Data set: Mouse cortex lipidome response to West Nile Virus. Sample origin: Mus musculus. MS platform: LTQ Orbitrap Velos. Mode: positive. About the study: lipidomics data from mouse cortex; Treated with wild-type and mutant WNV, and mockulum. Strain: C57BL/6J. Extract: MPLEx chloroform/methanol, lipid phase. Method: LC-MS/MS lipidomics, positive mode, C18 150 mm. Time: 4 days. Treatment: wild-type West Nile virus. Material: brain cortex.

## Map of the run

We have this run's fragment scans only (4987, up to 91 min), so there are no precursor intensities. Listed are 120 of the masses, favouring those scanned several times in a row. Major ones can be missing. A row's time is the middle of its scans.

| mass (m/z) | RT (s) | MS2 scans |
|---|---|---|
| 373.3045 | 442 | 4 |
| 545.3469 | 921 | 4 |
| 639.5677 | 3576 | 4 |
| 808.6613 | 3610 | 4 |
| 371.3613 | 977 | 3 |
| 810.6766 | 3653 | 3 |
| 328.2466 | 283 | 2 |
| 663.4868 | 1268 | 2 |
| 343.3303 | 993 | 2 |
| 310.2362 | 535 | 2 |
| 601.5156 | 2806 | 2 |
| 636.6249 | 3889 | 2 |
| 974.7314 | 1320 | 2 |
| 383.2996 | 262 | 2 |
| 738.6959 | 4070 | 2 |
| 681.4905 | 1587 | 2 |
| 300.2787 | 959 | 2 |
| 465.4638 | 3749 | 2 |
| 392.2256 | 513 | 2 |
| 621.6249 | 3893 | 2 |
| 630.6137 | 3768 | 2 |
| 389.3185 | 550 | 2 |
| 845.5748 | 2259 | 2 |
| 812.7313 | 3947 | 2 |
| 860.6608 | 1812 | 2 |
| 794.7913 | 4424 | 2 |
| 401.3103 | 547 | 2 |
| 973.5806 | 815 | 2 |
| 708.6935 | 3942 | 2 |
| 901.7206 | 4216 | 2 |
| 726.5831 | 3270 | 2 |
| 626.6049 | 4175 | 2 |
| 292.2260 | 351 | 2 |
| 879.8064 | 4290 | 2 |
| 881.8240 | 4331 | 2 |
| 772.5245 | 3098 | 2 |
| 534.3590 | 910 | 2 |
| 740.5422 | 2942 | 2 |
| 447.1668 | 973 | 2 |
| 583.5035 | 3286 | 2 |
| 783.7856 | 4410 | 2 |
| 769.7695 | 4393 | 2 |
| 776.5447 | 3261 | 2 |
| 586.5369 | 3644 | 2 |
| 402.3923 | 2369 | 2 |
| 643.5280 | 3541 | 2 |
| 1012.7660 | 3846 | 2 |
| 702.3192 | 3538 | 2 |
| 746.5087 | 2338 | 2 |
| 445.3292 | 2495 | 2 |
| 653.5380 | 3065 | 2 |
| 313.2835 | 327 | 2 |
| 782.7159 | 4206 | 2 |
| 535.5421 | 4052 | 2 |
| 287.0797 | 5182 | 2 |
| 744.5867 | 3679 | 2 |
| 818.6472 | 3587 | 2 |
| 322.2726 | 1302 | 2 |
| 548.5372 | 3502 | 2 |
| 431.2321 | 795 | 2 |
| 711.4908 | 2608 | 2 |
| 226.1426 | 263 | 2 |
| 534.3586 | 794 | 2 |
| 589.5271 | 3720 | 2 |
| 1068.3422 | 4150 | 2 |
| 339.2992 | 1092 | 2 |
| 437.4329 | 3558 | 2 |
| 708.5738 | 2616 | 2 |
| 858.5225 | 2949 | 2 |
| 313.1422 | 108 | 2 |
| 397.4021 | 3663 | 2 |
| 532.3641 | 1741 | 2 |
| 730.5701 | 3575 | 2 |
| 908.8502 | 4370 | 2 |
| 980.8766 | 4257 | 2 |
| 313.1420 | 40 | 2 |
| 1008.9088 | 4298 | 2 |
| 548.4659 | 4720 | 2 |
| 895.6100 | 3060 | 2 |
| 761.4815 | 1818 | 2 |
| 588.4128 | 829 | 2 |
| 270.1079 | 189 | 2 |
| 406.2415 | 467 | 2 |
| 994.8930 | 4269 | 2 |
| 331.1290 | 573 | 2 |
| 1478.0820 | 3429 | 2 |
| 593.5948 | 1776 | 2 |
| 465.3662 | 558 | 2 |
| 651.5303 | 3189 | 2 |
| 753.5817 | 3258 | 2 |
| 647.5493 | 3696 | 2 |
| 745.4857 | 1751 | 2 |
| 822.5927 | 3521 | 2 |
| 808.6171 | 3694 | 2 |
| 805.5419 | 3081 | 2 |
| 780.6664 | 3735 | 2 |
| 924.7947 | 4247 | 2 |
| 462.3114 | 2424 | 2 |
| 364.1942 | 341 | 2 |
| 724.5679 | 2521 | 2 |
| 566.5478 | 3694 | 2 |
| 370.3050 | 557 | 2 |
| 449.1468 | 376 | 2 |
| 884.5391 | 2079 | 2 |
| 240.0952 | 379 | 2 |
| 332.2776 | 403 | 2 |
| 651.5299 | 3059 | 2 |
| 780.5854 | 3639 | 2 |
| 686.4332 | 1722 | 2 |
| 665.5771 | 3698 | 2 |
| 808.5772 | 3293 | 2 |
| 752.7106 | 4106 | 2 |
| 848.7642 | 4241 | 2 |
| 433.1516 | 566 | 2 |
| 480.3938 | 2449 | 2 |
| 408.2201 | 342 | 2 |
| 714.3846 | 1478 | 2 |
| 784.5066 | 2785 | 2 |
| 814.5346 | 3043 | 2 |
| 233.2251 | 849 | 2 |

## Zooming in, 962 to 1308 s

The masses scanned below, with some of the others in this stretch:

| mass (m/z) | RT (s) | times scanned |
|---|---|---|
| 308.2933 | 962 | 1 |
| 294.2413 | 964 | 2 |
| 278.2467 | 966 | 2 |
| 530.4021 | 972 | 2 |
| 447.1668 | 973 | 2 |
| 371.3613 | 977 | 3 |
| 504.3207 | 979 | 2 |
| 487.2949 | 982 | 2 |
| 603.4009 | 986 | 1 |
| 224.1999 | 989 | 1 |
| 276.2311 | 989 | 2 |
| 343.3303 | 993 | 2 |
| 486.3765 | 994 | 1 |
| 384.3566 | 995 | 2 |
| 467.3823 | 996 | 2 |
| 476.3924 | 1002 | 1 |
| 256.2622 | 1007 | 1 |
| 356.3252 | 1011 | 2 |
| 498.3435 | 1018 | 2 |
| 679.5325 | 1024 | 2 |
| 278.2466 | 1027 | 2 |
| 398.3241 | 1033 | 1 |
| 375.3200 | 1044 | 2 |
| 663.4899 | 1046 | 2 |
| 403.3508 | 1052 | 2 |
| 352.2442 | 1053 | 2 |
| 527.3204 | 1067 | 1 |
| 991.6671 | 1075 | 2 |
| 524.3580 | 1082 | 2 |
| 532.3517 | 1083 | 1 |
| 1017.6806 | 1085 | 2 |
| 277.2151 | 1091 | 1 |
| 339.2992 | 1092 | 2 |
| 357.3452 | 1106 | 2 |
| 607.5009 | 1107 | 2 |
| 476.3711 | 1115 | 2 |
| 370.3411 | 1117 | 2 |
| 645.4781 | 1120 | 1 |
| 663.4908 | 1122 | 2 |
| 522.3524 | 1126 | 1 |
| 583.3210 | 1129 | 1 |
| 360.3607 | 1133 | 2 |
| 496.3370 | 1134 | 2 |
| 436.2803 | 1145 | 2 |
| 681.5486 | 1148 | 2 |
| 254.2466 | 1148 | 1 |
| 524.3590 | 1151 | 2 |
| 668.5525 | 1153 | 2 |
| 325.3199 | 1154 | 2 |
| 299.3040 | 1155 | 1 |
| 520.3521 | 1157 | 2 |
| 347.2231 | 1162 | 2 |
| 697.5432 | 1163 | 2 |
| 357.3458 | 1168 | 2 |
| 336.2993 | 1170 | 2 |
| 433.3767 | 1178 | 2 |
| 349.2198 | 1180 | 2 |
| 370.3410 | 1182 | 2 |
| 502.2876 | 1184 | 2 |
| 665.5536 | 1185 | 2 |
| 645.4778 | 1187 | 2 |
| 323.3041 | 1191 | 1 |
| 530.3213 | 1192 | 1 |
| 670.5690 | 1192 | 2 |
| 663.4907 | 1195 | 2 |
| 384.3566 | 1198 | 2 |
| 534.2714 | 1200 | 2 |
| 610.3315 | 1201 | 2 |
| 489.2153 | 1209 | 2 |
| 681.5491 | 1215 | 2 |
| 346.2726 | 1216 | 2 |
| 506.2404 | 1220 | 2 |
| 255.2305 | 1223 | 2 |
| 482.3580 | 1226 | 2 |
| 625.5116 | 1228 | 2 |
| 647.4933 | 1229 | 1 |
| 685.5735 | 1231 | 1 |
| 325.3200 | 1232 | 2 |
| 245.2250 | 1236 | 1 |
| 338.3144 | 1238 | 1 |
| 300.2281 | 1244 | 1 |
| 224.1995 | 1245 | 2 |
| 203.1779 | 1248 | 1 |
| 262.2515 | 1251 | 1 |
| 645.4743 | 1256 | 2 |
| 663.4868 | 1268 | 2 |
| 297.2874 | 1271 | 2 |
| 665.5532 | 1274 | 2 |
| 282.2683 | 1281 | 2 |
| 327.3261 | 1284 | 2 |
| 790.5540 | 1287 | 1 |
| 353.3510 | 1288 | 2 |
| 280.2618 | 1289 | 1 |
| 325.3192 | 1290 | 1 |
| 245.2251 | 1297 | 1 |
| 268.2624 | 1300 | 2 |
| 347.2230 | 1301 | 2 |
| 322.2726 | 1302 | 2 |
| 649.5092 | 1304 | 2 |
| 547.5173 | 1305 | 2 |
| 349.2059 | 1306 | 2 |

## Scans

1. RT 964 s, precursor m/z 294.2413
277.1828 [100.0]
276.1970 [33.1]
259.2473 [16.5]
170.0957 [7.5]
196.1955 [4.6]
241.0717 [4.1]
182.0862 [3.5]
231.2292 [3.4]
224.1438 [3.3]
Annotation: The ion is C18H32NO2+. A better scan would help confirm this. Some main peaks are unassigned, so the spectrum may be mixed.

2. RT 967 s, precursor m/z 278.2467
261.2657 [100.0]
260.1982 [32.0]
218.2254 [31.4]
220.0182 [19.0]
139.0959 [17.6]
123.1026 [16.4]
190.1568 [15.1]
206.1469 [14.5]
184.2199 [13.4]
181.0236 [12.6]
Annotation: The ion is C18H32NO+. A better scan would help confirm this. Some main peaks are unassigned, so the spectrum may be mixed.

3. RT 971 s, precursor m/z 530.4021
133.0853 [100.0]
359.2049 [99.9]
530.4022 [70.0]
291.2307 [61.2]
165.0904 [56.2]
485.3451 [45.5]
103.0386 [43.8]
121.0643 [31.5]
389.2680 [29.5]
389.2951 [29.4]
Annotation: Likely formula C29H52O7 ([M+NH4]+, ion C29H56NO7+).
Possible structures for C29H52O7 [M+NH4]+ (probability): CCCCCCCCCc1ccc(OCCOCCOCCOCCOCCOCCOCC)cc1 (0.10); CCCCCCCCC(C)(C)c1ccc(OCCOCCOCCOCCOCCOCCO)cc1 (in silico) (0.03); none of these (0.87)
Peak formulas, by exact mass: m/z 103.0386 C4H7O3+; m/z 121.0643 C8H9O+; m/z 165.0904 C10H13O2+; m/z 291.2307 C19H31O2+; m/z 359.2049 C18H31O7+; m/z 485.3451 C27H49O7+ (C2H7N lost); m/z 530.4022 C29H56NO7+ (precursor)

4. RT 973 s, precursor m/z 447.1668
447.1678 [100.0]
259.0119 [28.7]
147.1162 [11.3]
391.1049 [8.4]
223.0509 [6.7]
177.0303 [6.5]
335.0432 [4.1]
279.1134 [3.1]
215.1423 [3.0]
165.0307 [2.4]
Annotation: Formula candidates: C20H33O7P2+ 0.26. Precursor loses C4H8 to 391.1049. Low-mass fragments fit 147.1162 C11H15+.

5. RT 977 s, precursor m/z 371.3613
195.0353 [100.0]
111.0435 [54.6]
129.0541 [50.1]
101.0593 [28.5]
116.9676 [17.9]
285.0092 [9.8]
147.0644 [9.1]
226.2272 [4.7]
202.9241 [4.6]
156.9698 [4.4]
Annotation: Low-mass fragments fit 129.0541 C6H9O3+, 101.0593 C5H9O2+.

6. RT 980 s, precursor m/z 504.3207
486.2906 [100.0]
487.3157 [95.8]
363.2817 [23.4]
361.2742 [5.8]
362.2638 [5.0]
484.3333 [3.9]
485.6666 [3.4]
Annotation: Best ion formula, uncertain: C29H47NO4P+. A better scan would help confirm this.

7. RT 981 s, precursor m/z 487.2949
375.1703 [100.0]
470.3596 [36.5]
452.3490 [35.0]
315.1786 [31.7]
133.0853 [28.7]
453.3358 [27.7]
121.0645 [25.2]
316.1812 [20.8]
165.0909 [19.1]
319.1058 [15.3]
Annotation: [M+H]+ of C29H43O4P; best candidate, uncertain: CC(C)(C)c1cc2c(c(C(C)(C)C)c1)OP(=O)(O)Oc1c(cc(C(C)(C)C)cc1C(C)(C)C)C2.

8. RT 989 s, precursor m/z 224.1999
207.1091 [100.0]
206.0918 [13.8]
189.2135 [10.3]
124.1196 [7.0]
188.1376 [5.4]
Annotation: Best ion formula, uncertain: C14H26NO+. Some main peaks are unassigned, so the spectrum may be mixed.

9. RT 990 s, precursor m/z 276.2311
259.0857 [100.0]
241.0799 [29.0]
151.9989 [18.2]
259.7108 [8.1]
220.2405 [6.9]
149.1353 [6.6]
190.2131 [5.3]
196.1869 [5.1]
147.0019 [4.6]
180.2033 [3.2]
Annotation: The ion is C18H30NO+. A better scan would help confirm this. Some main peaks are unassigned, so the spectrum may be mixed.

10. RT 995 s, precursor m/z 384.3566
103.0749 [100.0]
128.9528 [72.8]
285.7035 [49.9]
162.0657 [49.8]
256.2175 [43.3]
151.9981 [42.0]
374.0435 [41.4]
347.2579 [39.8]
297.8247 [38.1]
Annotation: Best ion formula, uncertain: C22H46N3O2+. A better scan would help confirm this.

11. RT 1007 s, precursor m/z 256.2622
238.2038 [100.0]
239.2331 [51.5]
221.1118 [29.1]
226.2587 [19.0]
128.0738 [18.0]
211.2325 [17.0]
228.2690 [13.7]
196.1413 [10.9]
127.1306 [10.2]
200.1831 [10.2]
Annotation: Best ion formula, uncertain: C16H34NO+. Some main peaks are unassigned, so the spectrum may be mixed.

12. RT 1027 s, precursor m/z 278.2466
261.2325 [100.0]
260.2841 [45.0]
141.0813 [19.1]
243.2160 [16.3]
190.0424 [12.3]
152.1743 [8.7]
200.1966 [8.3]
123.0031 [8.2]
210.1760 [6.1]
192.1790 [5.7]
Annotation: The ion is C18H32NO+. A better scan would help confirm this. Some main peaks are unassigned, so the spectrum may be mixed.

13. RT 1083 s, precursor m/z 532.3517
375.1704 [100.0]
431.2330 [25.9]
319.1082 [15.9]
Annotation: Formula candidates: C31H51NO4P+ 0.75. The first would be C31H50NO4P as [M+H]+. Assuming C31H51NO4P+: fragments: 431.2330 C25H36O4P+, 375.1704 C21H28O4P+, 319.1082 C17H20O4P+.

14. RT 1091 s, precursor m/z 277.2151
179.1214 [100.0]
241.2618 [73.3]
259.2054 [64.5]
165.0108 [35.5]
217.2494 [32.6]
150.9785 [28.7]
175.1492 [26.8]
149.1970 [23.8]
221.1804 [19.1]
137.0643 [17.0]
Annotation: Best ion formula, uncertain: C18H29O2+. Another ion of the same compound would help confirm this. Some main peaks are unassigned, so the spectrum may be mixed.

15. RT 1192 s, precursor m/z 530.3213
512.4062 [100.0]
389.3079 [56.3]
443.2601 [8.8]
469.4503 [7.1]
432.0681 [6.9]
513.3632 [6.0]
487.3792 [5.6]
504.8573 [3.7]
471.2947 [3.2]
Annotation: Best ion formula, uncertain: C27H49NO7P+.

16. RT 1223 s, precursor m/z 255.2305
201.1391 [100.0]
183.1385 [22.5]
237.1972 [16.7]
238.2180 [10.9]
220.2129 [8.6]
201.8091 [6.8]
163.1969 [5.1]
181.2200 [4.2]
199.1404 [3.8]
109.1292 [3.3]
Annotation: The ion is C16H31O2+. A better scan would help confirm this. Some main peaks are unassigned, so the spectrum may be mixed.

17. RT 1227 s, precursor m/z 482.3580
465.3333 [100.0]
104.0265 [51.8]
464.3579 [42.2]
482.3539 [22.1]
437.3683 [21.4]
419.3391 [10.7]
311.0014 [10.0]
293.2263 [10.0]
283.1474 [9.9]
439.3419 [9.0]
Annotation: Probably LPC O-16:0, C24H52NO6P, as [M+H]+. A better scan would help confirm this.
Peak formulas, by exact mass: m/z 465.3333 C24H50O6P+ (NH3 lost); m/z 482.3539 C24H53NO6P+ (precursor)

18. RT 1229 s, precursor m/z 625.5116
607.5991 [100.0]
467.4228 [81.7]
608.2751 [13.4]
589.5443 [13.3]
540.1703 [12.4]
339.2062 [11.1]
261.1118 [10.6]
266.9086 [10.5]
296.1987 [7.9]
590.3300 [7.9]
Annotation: The ion is C36H69N2O6+. A better scan would help confirm this.

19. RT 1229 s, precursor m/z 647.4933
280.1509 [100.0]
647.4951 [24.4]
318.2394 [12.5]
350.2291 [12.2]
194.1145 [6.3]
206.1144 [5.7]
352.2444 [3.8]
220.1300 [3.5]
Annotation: Likely formula C36H68N2O6 ([M+Na]+, ion C36H68N2NaO6+).
Peak formulas, by exact mass: m/z 194.1145 C9H17NNaO2+; m/z 206.1144 C10H17NNaO2+; m/z 280.1509 C13H23NNaO4+; m/z 318.2394 C18H33NNaO2+; m/z 350.2291 C18H33NNaO4+; m/z 647.4951 C36H68N2NaO6+ (precursor)

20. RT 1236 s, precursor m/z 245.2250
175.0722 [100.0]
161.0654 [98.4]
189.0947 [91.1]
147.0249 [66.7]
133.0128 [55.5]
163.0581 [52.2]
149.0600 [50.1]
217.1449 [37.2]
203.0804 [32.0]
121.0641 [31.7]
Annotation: The ion is C18H29+. A better scan would help confirm this. Some main peaks are unassigned, so the spectrum may be mixed.

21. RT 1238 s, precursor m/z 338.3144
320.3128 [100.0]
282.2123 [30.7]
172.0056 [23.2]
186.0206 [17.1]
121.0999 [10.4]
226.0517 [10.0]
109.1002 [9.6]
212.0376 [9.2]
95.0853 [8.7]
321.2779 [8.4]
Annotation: Low-mass fragments fit 109.1002 C8H13+, 95.0853 C7H11+.

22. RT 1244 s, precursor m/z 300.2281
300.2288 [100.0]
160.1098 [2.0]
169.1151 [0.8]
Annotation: A weak lead: FA 18:3 amide, C18H31NO, [M+Na]+. Another ion of the same compound would help confirm this.
Peak formulas, by exact mass: m/z 160.1098 C9H15NNa+; m/z 300.2288 C18H31NNaO+ (precursor)

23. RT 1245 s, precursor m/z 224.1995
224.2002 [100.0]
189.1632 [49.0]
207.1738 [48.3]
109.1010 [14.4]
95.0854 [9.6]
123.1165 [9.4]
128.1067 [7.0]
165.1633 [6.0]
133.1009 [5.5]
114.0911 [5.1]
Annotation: A weak lead: FA 14:2 amide, C14H25NO, [M+H]+.
Peak formulas, by exact mass: m/z 95.0854 C7H11+; m/z 109.1010 C8H13+; m/z 114.0911 C6H12NO+; m/z 123.1165 C9H15+; m/z 128.1067 C7H14NO+ (C7H12 lost); m/z 165.1633 C12H21+ (C2H5NO lost); m/z 189.1632 C14H21+ (H2O + NH3 lost); m/z 207.1738 C14H23O+ (NH3 lost); m/z 224.2002 C14H26NO+ (precursor)

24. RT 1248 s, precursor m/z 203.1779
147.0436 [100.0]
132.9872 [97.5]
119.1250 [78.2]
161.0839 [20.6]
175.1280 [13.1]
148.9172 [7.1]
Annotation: Best ion formula, uncertain: C15H23+. A better scan would help confirm this. Some main peaks are unassigned, so the spectrum may be mixed.

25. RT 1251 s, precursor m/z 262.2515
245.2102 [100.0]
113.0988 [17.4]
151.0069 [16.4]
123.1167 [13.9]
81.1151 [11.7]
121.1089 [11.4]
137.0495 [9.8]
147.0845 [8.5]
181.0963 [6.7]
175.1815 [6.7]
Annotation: Best ion formula, uncertain: C18H32N+. Another ion of the same compound would help confirm this. Some main peaks are unassigned, so the spectrum may be mixed.

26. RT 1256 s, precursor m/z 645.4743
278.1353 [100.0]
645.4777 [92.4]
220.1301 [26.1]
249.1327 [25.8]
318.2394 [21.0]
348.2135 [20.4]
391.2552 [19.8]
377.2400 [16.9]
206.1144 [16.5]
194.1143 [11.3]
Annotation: Likely formula C36H66N2O6 ([M+Na]+, ion C36H66N2NaO6+).
Peak formulas, by exact mass: m/z 194.1143 C9H17NNaO2+; m/z 206.1144 C10H17NNaO2+; m/z 220.1301 C11H19NNaO2+; m/z 249.1327 C11H21O6+; m/z 278.1353 C13H21NNaO4+; m/z 318.2394 C18H33NNaO2+; m/z 348.2135 C18H31NNaO4+; m/z 377.2400 C19H34N2NaO4+; m/z 391.2552 C20H36N2NaO4+; m/z 645.4777 C36H66N2NaO6+ (precursor)

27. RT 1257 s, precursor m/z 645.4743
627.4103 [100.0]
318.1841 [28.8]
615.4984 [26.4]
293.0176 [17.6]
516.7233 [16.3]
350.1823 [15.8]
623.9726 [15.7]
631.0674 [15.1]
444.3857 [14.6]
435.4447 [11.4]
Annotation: Best ion formula, uncertain: C36H66N2NaO6+. A better scan would help confirm this.

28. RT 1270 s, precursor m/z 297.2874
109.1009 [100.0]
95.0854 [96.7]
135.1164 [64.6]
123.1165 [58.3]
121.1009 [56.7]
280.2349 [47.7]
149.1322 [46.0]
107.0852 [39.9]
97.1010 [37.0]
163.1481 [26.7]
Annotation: Formula candidates: C18H37N2O+ 0.14. Low-mass fragments fit 97.1010 C7H13+, 95.0854 C7H11+.

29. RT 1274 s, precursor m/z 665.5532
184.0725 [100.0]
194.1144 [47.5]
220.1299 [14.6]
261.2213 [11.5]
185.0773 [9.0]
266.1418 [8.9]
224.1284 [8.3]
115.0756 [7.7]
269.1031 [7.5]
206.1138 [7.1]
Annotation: Low-mass fragments fit 115.0756 C6H11O2+.

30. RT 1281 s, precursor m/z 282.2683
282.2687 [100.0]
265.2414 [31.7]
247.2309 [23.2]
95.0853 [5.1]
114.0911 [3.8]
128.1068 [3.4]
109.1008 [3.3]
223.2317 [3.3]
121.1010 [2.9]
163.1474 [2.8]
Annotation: Precursor loses NH3 to 265.2414, H2O + NH3 to 247.2309.

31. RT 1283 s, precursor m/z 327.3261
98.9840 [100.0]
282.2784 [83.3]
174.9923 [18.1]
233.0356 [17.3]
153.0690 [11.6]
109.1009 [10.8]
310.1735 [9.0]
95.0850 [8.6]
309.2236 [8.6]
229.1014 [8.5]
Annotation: Low-mass fragments fit 109.1009 C8H13+, 95.0850 C7H11+.

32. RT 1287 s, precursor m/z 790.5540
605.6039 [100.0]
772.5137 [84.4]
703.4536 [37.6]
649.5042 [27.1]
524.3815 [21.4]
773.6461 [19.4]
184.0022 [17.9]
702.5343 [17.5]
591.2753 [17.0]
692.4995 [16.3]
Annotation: Best ion formula, uncertain: C42H81NO10P+.

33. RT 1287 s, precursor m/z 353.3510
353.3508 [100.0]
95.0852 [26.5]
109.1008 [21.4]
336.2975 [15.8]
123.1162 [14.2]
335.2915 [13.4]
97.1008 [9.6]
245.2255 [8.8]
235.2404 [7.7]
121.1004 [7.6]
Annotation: Low-mass fragments fit 123.1162 C9H15+, 121.1004 C9H13+, 109.1008 C8H13+, 97.1008 C7H13+, 95.0852 C7H11+.

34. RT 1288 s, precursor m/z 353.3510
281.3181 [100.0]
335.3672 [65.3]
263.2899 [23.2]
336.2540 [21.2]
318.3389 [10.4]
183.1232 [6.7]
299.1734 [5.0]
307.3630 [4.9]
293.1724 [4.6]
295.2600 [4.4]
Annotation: Best ion formula, uncertain: C22H45N2O+.

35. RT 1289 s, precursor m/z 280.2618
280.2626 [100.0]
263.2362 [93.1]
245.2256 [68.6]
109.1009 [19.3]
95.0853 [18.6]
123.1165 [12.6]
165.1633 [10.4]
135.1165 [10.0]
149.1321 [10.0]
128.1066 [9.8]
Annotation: Likely formula C18H33NO ([M+H]+, ion C18H34NO+). Class: Fatty Acyls.
Peak formulas, by exact mass: m/z 95.0853 C7H11+; m/z 109.1009 C8H13+; m/z 123.1165 C9H15+; m/z 128.1066 C7H14NO+; m/z 135.1165 C10H15+; m/z 149.1321 C11H17+; m/z 165.1633 C12H21+; m/z 245.2256 C18H29+ (H2O + NH3 lost); m/z 263.2362 C18H31O+ (NH3 lost); m/z 280.2626 C18H34NO+ (precursor)

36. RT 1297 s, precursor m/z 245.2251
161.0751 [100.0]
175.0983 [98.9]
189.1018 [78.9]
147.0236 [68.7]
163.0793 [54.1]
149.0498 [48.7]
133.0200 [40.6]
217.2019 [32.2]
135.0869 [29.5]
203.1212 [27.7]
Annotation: The ion is C18H29+. A better scan would help confirm this. Some main peaks are unassigned, so the spectrum may be mixed.

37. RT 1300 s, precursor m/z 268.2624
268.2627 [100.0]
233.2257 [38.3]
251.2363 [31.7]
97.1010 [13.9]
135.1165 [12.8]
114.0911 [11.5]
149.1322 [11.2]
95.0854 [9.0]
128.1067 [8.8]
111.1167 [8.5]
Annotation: A weak lead: FA 17:1 amide, C17H33NO, [M+H]+.
Peak formulas, by exact mass: m/z 95.0854 C7H11+; m/z 97.1010 C7H13+; m/z 111.1167 C8H15+; m/z 114.0911 C6H12NO+; m/z 128.1067 C7H14NO+; m/z 135.1165 C10H15+; m/z 233.2257 C17H29+ (H2O + NH3 lost); m/z 251.2363 C17H31O+ (NH3 lost); m/z 268.2627 C17H34NO+ (precursor)

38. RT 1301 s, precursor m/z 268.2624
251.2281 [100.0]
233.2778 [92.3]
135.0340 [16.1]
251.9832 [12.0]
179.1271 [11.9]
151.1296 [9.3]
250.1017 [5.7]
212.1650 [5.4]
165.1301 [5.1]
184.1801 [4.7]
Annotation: The ion is C17H34NO+. A better scan would help confirm this. Some main peaks are unassigned, so the spectrum may be mixed.

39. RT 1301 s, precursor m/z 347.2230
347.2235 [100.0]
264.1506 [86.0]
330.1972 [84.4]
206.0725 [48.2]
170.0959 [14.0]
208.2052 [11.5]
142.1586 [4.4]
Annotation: Best ion formula, uncertain: C21H32ClN2+.
Peak formulas, by exact mass: m/z 142.1586 C9H20N+; m/z 170.0959 C12H12N+; m/z 206.0725 C12H13ClN+; m/z 208.2052 C14H26N+; m/z 264.1506 C16H23ClN+ (C5H9N lost); m/z 330.1972 C21H29ClN+ (NH3 lost); m/z 347.2235 C21H32ClN2+ (precursor)

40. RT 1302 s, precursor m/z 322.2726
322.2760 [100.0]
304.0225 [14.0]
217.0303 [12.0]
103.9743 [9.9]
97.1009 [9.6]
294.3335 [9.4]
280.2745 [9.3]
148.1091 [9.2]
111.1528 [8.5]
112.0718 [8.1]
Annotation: Best ion formula, uncertain: C20H36NO2+.

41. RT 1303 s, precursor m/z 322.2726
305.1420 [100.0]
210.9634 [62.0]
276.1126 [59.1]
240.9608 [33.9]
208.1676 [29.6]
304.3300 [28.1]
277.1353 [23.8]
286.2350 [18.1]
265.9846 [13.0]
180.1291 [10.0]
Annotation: Best ion formula, uncertain: C20H36NO2+. A better scan would help confirm this.

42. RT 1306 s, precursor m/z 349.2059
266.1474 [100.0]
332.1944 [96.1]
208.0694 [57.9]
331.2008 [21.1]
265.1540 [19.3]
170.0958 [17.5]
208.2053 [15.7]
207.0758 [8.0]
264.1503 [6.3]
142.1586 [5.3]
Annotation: Low-mass fragments fit 170.0958 C12H12N+, 142.1586 C9H20N+.

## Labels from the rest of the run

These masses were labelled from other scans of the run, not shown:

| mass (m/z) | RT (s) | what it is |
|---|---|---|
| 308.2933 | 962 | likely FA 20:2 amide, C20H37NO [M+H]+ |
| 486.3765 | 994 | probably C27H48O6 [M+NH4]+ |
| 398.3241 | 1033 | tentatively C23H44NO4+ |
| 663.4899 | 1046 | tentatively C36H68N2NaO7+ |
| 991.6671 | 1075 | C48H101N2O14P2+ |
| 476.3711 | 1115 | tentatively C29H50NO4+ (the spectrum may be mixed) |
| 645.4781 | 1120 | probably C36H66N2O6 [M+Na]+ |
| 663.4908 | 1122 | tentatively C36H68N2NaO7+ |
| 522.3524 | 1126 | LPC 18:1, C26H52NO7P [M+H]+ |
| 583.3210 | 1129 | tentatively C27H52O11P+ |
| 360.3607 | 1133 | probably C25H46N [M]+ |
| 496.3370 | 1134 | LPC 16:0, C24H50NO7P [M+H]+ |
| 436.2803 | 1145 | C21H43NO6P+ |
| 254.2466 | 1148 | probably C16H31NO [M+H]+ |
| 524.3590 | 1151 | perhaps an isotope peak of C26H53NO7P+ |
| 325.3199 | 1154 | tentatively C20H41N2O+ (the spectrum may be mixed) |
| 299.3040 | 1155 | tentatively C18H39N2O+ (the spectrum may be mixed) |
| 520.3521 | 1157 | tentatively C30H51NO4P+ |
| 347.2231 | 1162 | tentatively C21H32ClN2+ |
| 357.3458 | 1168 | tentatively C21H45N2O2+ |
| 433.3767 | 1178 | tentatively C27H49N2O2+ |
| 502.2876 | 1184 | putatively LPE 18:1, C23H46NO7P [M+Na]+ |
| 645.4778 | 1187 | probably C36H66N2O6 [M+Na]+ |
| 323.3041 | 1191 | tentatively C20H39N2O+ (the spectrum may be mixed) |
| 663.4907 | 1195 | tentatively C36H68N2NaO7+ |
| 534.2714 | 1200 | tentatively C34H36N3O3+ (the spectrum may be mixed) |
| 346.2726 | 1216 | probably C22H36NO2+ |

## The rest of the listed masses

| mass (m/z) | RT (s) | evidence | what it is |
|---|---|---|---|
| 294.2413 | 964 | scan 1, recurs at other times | probably C18H32NO2+ (the spectrum may be mixed) (perhaps background, or a peak's tail) |
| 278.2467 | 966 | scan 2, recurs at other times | probably C18H32NO+ (the spectrum may be mixed) (perhaps background, or a peak's tail) |
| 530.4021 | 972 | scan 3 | probably C29H52O7 [M+NH4]+ |
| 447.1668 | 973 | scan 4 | unlabelled |
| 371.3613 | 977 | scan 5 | unlabelled |
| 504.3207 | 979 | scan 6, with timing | probably [M+NH4]+ of the molecule that gives 487.2949 (C29H43O4P), usually a lab contaminant |
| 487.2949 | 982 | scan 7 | tentatively CC(C)(C)c1cc2c(c(C(C)(C)C)c1)OP(=O)(O)Oc1c(cc(C(C)(C)C)cc1C(C)(C)C)C2, C29H43O4P [M+H]+, usually a lab contaminant |
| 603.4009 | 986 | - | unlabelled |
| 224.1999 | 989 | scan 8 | tentatively C14H26NO+ (the spectrum may be mixed) |
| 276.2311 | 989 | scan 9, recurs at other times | probably C18H30NO+ (the spectrum may be mixed) (perhaps background, or a peak's tail) |
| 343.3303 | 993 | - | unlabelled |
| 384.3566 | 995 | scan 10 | tentatively C22H46N3O2+ |
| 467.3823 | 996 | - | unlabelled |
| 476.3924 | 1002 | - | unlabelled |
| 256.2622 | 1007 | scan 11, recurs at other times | tentatively C16H34NO+ (the spectrum may be mixed) (perhaps background, or a peak's tail) |
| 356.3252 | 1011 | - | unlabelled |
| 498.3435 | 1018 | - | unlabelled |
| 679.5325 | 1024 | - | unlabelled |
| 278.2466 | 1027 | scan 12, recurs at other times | probably C18H32NO+ (the spectrum may be mixed) (perhaps background, or a peak's tail) |
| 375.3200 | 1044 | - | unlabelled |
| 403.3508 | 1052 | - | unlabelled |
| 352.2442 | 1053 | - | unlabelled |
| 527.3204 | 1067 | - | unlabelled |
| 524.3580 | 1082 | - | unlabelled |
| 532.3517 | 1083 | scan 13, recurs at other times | unlabelled (perhaps background, or a peak's tail) |
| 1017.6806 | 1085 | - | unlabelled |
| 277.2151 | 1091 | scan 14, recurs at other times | tentatively C18H29O2+ (the spectrum may be mixed) (perhaps background, or a peak's tail) |
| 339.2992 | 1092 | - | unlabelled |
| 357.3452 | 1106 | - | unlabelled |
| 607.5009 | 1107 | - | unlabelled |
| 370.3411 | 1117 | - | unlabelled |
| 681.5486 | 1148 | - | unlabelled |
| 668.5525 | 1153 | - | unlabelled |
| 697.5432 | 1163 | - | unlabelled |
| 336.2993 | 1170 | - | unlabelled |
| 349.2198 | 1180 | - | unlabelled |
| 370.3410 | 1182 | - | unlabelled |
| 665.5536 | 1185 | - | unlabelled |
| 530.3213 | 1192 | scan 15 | tentatively C27H49NO7P+ |
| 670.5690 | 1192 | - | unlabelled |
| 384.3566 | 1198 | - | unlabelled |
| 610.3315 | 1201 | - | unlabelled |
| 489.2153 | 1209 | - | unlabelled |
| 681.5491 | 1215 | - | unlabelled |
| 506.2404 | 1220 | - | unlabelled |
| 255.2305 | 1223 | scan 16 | probably C16H31O2+ (the spectrum may be mixed) |
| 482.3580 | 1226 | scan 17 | likely LPC O-16:0, C24H52NO6P [M+H]+ |
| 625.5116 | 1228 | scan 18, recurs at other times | probably C36H69N2O6+ (perhaps background, or a peak's tail) |
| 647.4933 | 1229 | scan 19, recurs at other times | probably C36H68N2O6 [M+Na]+ (perhaps background, or a peak's tail) |
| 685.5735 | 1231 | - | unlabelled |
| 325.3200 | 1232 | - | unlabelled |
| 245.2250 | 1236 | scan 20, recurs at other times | probably C18H29+ (the spectrum may be mixed) (perhaps background, or a peak's tail) |
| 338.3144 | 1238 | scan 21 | unlabelled |
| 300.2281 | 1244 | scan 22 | tentatively FA 18:3 amide, C18H31NO [M+Na]+ |
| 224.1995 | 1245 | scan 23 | tentatively FA 14:2 amide, C14H25NO [M+H]+ |
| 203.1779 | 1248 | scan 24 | tentatively C15H23+ (the spectrum may be mixed) |
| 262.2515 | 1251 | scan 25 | tentatively C18H32N+ (the spectrum may be mixed) |
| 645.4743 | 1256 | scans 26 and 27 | probably C36H66N2O6 [M+Na]+ |
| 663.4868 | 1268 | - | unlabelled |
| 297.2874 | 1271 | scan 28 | unlabelled |
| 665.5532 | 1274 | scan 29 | unlabelled |
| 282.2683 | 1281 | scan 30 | unlabelled |
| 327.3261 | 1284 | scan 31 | unlabelled |
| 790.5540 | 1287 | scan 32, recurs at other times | tentatively C42H81NO10P+ (perhaps background, or a peak's tail) |
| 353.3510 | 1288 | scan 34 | tentatively C22H45N2O+ |
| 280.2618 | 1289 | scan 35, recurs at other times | probably C18H33NO [M+H]+ (perhaps background, or a peak's tail) |
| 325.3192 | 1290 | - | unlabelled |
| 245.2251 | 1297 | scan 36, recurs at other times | probably C18H29+ (the spectrum may be mixed) (perhaps background, or a peak's tail) |
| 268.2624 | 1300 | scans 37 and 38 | tentatively FA 17:1 amide, C17H33NO [M+H]+, usually a lab contaminant |
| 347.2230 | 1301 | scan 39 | tentatively C21H32ClN2+ |
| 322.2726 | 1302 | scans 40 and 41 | tentatively C20H36NO2+ |
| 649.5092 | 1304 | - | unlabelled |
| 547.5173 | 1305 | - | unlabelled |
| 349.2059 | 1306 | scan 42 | unlabelled |

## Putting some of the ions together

- At 982 s, 2 masses probably come from one molecule, tentatively CC(C)(C)c1cc2c(c(C(C)(C)C)c1)OP(=O)(O)Oc1c(cc(C(C)(C)C)cc1C(C)(C)C)C2 (C29H43O4P), usually a lab contaminant: 487.2949 [M+H]+ and 504.3207 [M+NH4]+.